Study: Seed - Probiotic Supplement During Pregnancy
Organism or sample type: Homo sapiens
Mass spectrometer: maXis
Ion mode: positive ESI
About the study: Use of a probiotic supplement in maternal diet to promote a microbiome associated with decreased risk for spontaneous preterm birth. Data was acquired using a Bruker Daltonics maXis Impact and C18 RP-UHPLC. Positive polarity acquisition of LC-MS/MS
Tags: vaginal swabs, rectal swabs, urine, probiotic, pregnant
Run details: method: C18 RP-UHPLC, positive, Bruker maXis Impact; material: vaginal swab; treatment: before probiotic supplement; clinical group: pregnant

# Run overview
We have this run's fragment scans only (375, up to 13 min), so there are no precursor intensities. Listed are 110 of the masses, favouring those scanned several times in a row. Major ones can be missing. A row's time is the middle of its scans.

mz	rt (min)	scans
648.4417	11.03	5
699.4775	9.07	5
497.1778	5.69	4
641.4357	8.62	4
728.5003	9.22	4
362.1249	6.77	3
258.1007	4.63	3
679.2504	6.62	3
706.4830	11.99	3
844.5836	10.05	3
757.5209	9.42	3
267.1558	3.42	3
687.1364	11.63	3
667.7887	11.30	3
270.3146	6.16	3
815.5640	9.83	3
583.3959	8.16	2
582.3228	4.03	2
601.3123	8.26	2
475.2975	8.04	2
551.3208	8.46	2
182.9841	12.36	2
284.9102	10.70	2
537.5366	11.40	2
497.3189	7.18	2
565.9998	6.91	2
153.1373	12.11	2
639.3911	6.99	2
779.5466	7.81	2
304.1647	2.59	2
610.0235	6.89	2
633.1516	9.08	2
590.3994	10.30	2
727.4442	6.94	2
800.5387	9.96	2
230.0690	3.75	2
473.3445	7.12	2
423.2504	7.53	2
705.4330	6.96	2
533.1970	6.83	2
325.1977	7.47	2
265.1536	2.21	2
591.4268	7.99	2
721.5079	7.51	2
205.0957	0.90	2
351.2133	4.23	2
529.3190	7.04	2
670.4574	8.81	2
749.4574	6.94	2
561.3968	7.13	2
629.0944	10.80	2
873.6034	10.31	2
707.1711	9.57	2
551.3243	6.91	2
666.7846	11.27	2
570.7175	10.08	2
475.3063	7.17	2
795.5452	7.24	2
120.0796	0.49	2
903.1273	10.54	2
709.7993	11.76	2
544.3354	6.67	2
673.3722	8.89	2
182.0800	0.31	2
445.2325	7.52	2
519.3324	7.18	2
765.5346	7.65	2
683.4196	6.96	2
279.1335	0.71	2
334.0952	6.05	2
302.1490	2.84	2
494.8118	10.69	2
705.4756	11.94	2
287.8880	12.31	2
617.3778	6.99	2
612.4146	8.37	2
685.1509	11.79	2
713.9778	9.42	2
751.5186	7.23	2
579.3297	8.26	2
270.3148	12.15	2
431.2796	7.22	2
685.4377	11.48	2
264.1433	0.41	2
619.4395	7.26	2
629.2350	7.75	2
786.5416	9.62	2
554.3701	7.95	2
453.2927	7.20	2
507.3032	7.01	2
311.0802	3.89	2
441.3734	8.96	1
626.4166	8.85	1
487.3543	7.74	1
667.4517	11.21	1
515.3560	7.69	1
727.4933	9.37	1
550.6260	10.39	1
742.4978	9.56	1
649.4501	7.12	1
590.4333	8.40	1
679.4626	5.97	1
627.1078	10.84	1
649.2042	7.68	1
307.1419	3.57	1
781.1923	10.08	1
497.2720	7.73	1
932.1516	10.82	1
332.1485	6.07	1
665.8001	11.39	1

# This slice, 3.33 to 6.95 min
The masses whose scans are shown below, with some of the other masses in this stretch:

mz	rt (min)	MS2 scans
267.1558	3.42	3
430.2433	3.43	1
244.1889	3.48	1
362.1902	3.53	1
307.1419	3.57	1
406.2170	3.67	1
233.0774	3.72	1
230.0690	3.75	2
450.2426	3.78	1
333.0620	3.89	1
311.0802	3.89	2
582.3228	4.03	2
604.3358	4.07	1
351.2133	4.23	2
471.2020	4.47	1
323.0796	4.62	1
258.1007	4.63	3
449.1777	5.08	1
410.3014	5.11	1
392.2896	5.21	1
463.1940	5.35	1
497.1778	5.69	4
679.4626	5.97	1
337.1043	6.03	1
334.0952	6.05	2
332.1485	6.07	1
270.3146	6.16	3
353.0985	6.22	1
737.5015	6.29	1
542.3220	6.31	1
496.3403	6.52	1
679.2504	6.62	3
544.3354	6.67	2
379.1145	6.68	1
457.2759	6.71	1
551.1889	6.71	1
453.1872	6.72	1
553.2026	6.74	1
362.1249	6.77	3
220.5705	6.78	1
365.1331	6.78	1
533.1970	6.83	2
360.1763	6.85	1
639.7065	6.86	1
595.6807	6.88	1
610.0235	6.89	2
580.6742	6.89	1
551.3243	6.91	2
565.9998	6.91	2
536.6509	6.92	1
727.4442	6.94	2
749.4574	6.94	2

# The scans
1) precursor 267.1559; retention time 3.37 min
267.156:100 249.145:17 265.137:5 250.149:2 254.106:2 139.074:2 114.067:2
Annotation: [M+Na]+ of C13H24O4; a weak lead is Brassylic acid, O=C(O)CCCCCCCCCCCC(=O)O or something close to it. Estimated probability 0.54.
Candidates for C13H24O4 [M+Na]+, with the chance of each:
- Brassylic acid, O=C(O)CCCCCCCCCCCC(=O)O 40%
- 7-Megastigmene-3,5,6,9-tetraol, CC(O)C=CC1(O)C(C)(C)CC(O)CC1(C)O 3%
- none of these 57%
Peak formulas, by exact mass:
- 267.156: C13H24NaO4+ precursor
- 249.145: C13H22NaO3+ (loss of H2O)
- 139.074: C8H11O2+

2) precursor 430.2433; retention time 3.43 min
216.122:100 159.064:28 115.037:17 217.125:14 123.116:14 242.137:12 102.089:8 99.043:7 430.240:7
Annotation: Likely COC(=O)CCC(=O)OCCN1C(C)(C)CC(OC(=O)CCC(=O)OC)CC1(C)C (C21H35NO8, [M+H]+). Estimated probability 0.78. Class: Carboxylic acids and derivatives.
Candidates for C21H35NO8 [M+H]+, with the chance of each:
- COC(=O)CCC(=O)OCCN1C(C)(C)CC(OC(=O)CCC(=O)OC)CC1(C)C 78%
- none of these 22%
Peak formulas, by exact mass:
- 430.240: C21H36NO8+ precursor
- 242.137: C12H20NO4+ (loss of C9H16O4)
- 216.122: C10H18NO4+
- 159.064: C7H11O4+ (*CCOC(=O)CCC(=O)OC)
- 123.116: C9H15+
- 115.037: C5H7O3+ (*C(=O)CCC(=O)OC)
- 102.089: C5H12NO+
- 99.043: C5H7O2+

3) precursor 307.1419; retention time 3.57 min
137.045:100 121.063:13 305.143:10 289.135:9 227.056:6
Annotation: Formula candidates: C14H19N4O4+ 0.10.

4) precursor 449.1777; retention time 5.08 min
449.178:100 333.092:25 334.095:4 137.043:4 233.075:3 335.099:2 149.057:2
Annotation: Best ion formula, uncertain: C21H30NaO9+. A better scan would help confirm this. Estimated probability 0.70.
Peak formulas, by exact mass:
- 449.178: C21H30NaO9+ precursor
- 333.092: C15H18NaO7+ (loss of C6H12O2)
- 233.075: C11H14NaO4+
- 137.043: C4H9O5+

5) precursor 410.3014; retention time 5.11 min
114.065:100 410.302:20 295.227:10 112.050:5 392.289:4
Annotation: Formula candidates: C22H40N3O4+ 0.59; C27H40NO2+ 0.39. If right, neutral C22H39N3O4, [M+H]+. If C22H40N3O4+: fragment formulas: 392.289 C22H38N3O3+, 114.065 C4H8N3O+, 112.050 C4H6N3O+.

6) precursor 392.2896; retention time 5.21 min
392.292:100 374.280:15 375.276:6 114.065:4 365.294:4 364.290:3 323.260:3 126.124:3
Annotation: Best ion formula, uncertain: C22H38N3O3+. Estimated probability 0.76.
Peak formulas, by exact mass:
- 374.280: C22H36N3O2+ (loss of H2O)
- 364.290: C21H38N3O2+ (loss of CO)
- 114.065: C4H8N3O+

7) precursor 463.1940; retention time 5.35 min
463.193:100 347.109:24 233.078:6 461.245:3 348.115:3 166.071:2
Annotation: C22H32NaO9+; most likely C22H32O9 as [M+Na]+. No structure assigned. Estimated probability 0.89.
Peak formulas, by exact mass:
- 463.193: C22H32NaO9+ precursor
- 347.109: C16H20NaO7+ (loss of C6H12O2)

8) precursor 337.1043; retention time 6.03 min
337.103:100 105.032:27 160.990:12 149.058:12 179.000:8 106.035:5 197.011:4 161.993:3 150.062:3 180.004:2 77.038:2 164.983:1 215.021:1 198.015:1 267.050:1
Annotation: Likely Diethylene glycol dibenzoate, O=C(OCCOCCOC(=O)c1ccccc1)c1ccccc1 (C18H18O5, [M+Na]+). Estimated probability 0.86. Class: Benzene and substituted derivatives.
Candidates for C18H18O5 [M+Na]+, with the chance of each:
- Diethylene glycol dibenzoate, O=C(OCCOCCOC(=O)c1ccccc1)c1ccccc1 86%
- none of these 14%
Peak formulas, by exact mass:
- 337.103: C18H18NaO5+ precursor
- 149.058: C9H9O2+ (*CCOC(=O)c1ccccc1)
- 105.032: C7H5O+ benzoyl
- 77.038: C6H5+ phenyl

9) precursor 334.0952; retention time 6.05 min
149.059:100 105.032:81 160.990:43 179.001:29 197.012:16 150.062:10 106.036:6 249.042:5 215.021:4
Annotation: Formula candidates: C15H17N3O4P+ 0.11.

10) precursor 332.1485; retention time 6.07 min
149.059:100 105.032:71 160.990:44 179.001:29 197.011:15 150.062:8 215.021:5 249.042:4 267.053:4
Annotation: Elutes with scan 8, and the two masses fit one molecule, C18H18O5, as [M+Na]+ there and [M+NH4]+ here. Likely Diethylene glycol dibenzoate, O=C(OCCOCCOC(=O)c1ccccc1)c1ccccc1 (C18H18O5, [M+NH4]+). Estimated probability 0.85. Class: Benzene and substituted derivatives.
Candidates for C18H18O5 [M+NH4]+, with the chance of each:
- Diethylene glycol dibenzoate, O=C(OCCOCCOC(=O)c1ccccc1)c1ccccc1 85%
- none of these 15%
Peak formulas, by exact mass:
- 149.059: C9H9O2+ (*CCOC(=O)c1ccccc1)
- 105.032: C7H5O+ benzoyl

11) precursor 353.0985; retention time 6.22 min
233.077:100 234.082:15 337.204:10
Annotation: C18H18NaO6+; most likely C18H18O6 as [M+Na]+. No structure assigned. Estimated probability 0.74.
Candidates for C18H18O6 [M+Na]+, with the chance of each:
- 4-(2-hydroxybenzoyl)oxybutyl 2-hydroxybenzoate, O=C(OCCCCOC(=O)c1ccccc1O)c1ccccc1O (in silico) 7%
- 3-(2-hydroxybenzoyl)oxybutyl 2-hydroxybenzoate, CC(CCOC(=O)c1ccccc1O)OC(=O)c1ccccc1O 5%
- none of these 88%

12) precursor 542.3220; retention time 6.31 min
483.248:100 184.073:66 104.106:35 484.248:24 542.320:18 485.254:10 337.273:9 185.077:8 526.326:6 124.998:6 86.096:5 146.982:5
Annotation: C26H50NNaO7P+; most likely C26H50NO7P as [M+Na]+. No structure assigned. Estimated probability 0.96. Class: Glycerophospholipids.
Peak formulas, by exact mass:
- 542.320: C26H50NNaO7P+ precursor
- 483.248: C23H41NaO7P+ (loss of C3H9N)
- 337.273: C21H37O3+
- 104.106: C5H14NO+
- 86.096: C5H12N+

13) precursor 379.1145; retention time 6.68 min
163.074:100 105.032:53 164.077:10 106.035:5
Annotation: C20H20NaO6+; most likely C20H20O6 as [M+Na]+. No structure assigned. Estimated probability 0.81. Class: Benzene and substituted derivatives.
Candidates for C20H20O6 [M+Na]+, with the chance of each:
- CC(COC(=O)C(C)OC(=O)c1ccccc1)OC(=O)c1ccccc1 (in silico) 6%
- CC(COC(=O)c1ccccc1)OC(=O)C(C)OC(=O)c1ccccc1 (in silico) 4%
- none of these 90%
Peak formulas, by exact mass:
- 163.074: C10H11O2+

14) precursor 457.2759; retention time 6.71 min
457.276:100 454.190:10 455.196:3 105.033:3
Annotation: Best ion formula, uncertain: C22H42NaO8+. A better scan would help confirm this.

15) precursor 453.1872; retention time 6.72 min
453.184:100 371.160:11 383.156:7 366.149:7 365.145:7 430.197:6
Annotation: Best ion formula, uncertain: C24H30NaO7+. A better scan would help confirm this.

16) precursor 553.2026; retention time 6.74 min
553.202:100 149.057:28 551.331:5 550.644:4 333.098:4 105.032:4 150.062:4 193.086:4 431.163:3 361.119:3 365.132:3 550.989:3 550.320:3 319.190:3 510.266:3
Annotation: C28H34NaO10+; most likely C28H34O10 as [M+Na]+. No structure assigned. Estimated probability 0.71.
Peak formulas, by exact mass:
- 553.202: C28H34NaO10+ precursor
- 361.119: C17H22NaO7+ (loss of C11H12O3)
- 319.190: C19H27O4+
- 193.086: C11H13O3+
- 105.032: C7H5O+

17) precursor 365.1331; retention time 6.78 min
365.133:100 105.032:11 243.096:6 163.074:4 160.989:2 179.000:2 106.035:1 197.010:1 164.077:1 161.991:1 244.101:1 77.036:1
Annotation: [M+Na]+ of C20H22O5; best candidate, uncertain: Di(propylene glycol) dibenzoate, CC(COCC(C)OC(=O)c1ccccc1)OC(=O)c1ccccc1. Estimated probability 0.54. Class: Benzene and substituted derivatives.
Candidates for C20H22O5 [M+Na]+, with the chance of each:
- Di(propylene glycol) dibenzoate, CC(COCC(C)OC(=O)c1ccccc1)OC(=O)c1ccccc1 54%
- 2-(2-benzoyloxypropoxy)propyl benzoate, CC(COC(=O)c1ccccc1)OCC(C)OC(=O)c1ccccc1 16%
- 2-(1-benzoyloxypropan-2-yloxy)propyl benzoate, CC(COC(=O)c1ccccc1)OC(C)COC(=O)c1ccccc1 7%
- none of these 23%
Peak formulas, by exact mass:
- 365.133: C20H22NaO5+ precursor
- 163.074: C10H11O2+
- 105.032: C7H5O+

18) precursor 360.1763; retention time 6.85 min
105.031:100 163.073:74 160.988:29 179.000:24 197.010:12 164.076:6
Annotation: Comes out with scan 17, and together they fit one molecule, C20H22O5, as [M+Na]+ there and [M+NH4]+ here. [M+NH4]+ of C20H22O5; best candidate, uncertain: Di(propylene glycol) dibenzoate, CC(COCC(C)OC(=O)c1ccccc1)OC(=O)c1ccccc1. Estimated probability 0.60. Class: Benzene and substituted derivatives.
Candidates for C20H22O5 [M+NH4]+, with the chance of each:
- Di(propylene glycol) dibenzoate, CC(COCC(C)OC(=O)c1ccccc1)OC(=O)c1ccccc1 60%
- 2-(2-benzoyloxypropoxy)propyl benzoate, CC(COC(=O)c1ccccc1)OCC(C)OC(=O)c1ccccc1 14%
- 2-(1-benzoyloxypropan-2-yloxy)propyl benzoate, CC(COC(=O)c1ccccc1)OC(C)COC(=O)c1ccccc1 6%
- 3-(3-benzoyloxypropoxy)propyl benzoate, O=C(OCCCOCCCOC(=O)c1ccccc1)c1ccccc1 4%
- none of these 16%
Peak formulas, by exact mass:
- 163.073: C10H11O2+ (loss of C10H15NO3)
- 105.031: C7H5O+

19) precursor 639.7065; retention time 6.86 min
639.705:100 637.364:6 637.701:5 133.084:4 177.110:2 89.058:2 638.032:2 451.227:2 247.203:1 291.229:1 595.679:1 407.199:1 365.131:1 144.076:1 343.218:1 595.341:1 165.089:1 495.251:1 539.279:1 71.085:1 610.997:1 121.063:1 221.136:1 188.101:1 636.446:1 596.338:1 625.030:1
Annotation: Low-mass fragments fit 89.058 C4H9O2+, 71.085 C5H11+. Possible markers: 89.058 (polyethylene glycol unit).

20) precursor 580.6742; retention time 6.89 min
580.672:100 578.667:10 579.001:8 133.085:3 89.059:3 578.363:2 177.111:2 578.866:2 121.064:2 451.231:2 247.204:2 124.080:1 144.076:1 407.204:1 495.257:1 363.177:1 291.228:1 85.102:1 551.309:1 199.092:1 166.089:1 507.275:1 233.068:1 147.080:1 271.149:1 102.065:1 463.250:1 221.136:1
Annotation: Low-mass fragments fit 89.059 C4H9O2+, 85.102 C6H13+. Possible markers: 89.059 (polyethylene glycol unit).

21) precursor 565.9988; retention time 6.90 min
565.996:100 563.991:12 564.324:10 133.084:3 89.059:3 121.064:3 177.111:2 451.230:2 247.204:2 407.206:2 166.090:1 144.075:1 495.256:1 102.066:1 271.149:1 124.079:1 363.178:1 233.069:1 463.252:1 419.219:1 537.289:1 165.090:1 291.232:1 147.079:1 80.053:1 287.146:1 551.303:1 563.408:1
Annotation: Low-mass fragments fit 89.059 C4H9O2+. Possible markers: 89.059 (polyethylene glycol unit).

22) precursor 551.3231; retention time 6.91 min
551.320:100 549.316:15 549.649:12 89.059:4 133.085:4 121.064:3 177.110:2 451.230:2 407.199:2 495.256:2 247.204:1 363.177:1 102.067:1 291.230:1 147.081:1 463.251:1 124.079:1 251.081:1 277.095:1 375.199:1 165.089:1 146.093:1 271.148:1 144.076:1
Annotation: Losses from the precursor: C4H8 to 495.256. Low-mass fragments fit 89.059 C4H9O2+. Possible markers: 89.059 (polyethylene glycol unit).

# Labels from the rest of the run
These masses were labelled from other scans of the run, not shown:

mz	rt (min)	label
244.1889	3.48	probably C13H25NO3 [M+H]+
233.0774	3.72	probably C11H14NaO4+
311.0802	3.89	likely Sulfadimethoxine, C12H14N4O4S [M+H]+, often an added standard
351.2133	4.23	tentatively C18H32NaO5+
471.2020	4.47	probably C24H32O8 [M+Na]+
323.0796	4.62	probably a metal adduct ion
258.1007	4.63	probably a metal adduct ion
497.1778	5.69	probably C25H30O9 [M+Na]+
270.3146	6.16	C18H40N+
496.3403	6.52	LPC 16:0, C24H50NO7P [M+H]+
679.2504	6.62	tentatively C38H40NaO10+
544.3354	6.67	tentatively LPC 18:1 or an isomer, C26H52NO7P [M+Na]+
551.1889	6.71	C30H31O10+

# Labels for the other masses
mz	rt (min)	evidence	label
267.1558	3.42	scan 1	tentatively Brassylic acid or an isomer, C13H24O4 [M+Na]+, usually a lab contaminant
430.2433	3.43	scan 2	likely COC(=O)CCC(=O)OCCN1C(C)(C)CC(OC(=O)CCC(=O)OC)CC1(C)C, C21H35NO8 [M+H]+, usually a lab contaminant
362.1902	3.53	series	likely a PEG-type polymer or detergent, in a series with steps of C2H4O
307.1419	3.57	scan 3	not assigned
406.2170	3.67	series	likely a PEG-type polymer or detergent, in a series with steps of C2H4O
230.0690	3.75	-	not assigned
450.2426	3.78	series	likely a PEG-type polymer or detergent, in a series with steps of C2H4O
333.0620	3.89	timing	probably [M+Na]+ of the molecule that gives 311.0802 (likely Sulfadimethoxine), often an added standard
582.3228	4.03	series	likely a PEG-type polymer or detergent, in a series with steps of C2H4O
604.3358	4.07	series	likely a PEG-type polymer or detergent, in a series with steps of C2H4O
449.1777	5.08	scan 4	tentatively C21H30NaO9+
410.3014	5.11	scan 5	not assigned
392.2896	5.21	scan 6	tentatively C22H38N3O3+
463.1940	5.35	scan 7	probably C22H32O9 [M+Na]+
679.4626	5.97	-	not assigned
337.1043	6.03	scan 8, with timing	probably [M+Na]+ of the molecule that gives 332.1485 (likely Diethylene glycol dibenzoate), usually a lab contaminant
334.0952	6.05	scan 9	not assigned
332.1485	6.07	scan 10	likely Diethylene glycol dibenzoate, C18H18O5 [M+NH4]+, usually a lab contaminant
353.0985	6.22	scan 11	probably C18H18O6 [M+Na]+
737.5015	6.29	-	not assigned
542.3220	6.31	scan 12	probably C26H50NO7P [M+Na]+
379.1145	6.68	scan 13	probably C20H20O6 [M+Na]+
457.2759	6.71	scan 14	tentatively C22H42NaO8+
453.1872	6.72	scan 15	tentatively C24H30NaO7+
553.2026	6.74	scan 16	probably C28H34O10 [M+Na]+
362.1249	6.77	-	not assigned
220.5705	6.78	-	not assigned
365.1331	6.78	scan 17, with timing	probably [M+Na]+ of the molecule that gives 360.1763 (tentatively Di(propylene glycol) dibenzoate), usually a lab contaminant
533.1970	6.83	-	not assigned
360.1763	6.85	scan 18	tentatively Di(propylene glycol) dibenzoate, C20H22O5 [M+NH4]+, usually a lab contaminant
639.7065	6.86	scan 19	not assigned
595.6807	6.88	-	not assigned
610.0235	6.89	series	likely a PEG-type polymer or detergent, in a series with steps of C2H4O
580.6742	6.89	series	likely a PEG-type polymer or detergent, in a series with steps of C2H4O
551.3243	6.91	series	likely a PEG-type polymer or detergent, in a series with steps of C2H4O
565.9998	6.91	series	likely a PEG-type polymer or detergent, in a series with steps of C2H4O
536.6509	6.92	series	likely a PEG-type polymer or detergent, in a series with steps of C2H4O
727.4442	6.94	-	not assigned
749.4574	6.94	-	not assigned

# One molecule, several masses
- At 3.89 min, 2 masses probably come from one molecule, likely Sulfadimethoxine (C12H14N4O4S), often an added standard: 311.0802 [M+H]+ and 333.0620 [M+Na]+.
- At 6.07 min, 2 masses probably come from one molecule, likely Diethylene glycol dibenzoate (C18H18O5), usually a lab contaminant: 332.1485 [M+NH4]+ and 337.1043 [M+Na]+.
- At 6.85 min, 2 masses probably come from one molecule, tentatively Di(propylene glycol) dibenzoate (C20H22O5), usually a lab contaminant: 360.1763 [M+NH4]+ and 365.1331 [M+Na]+.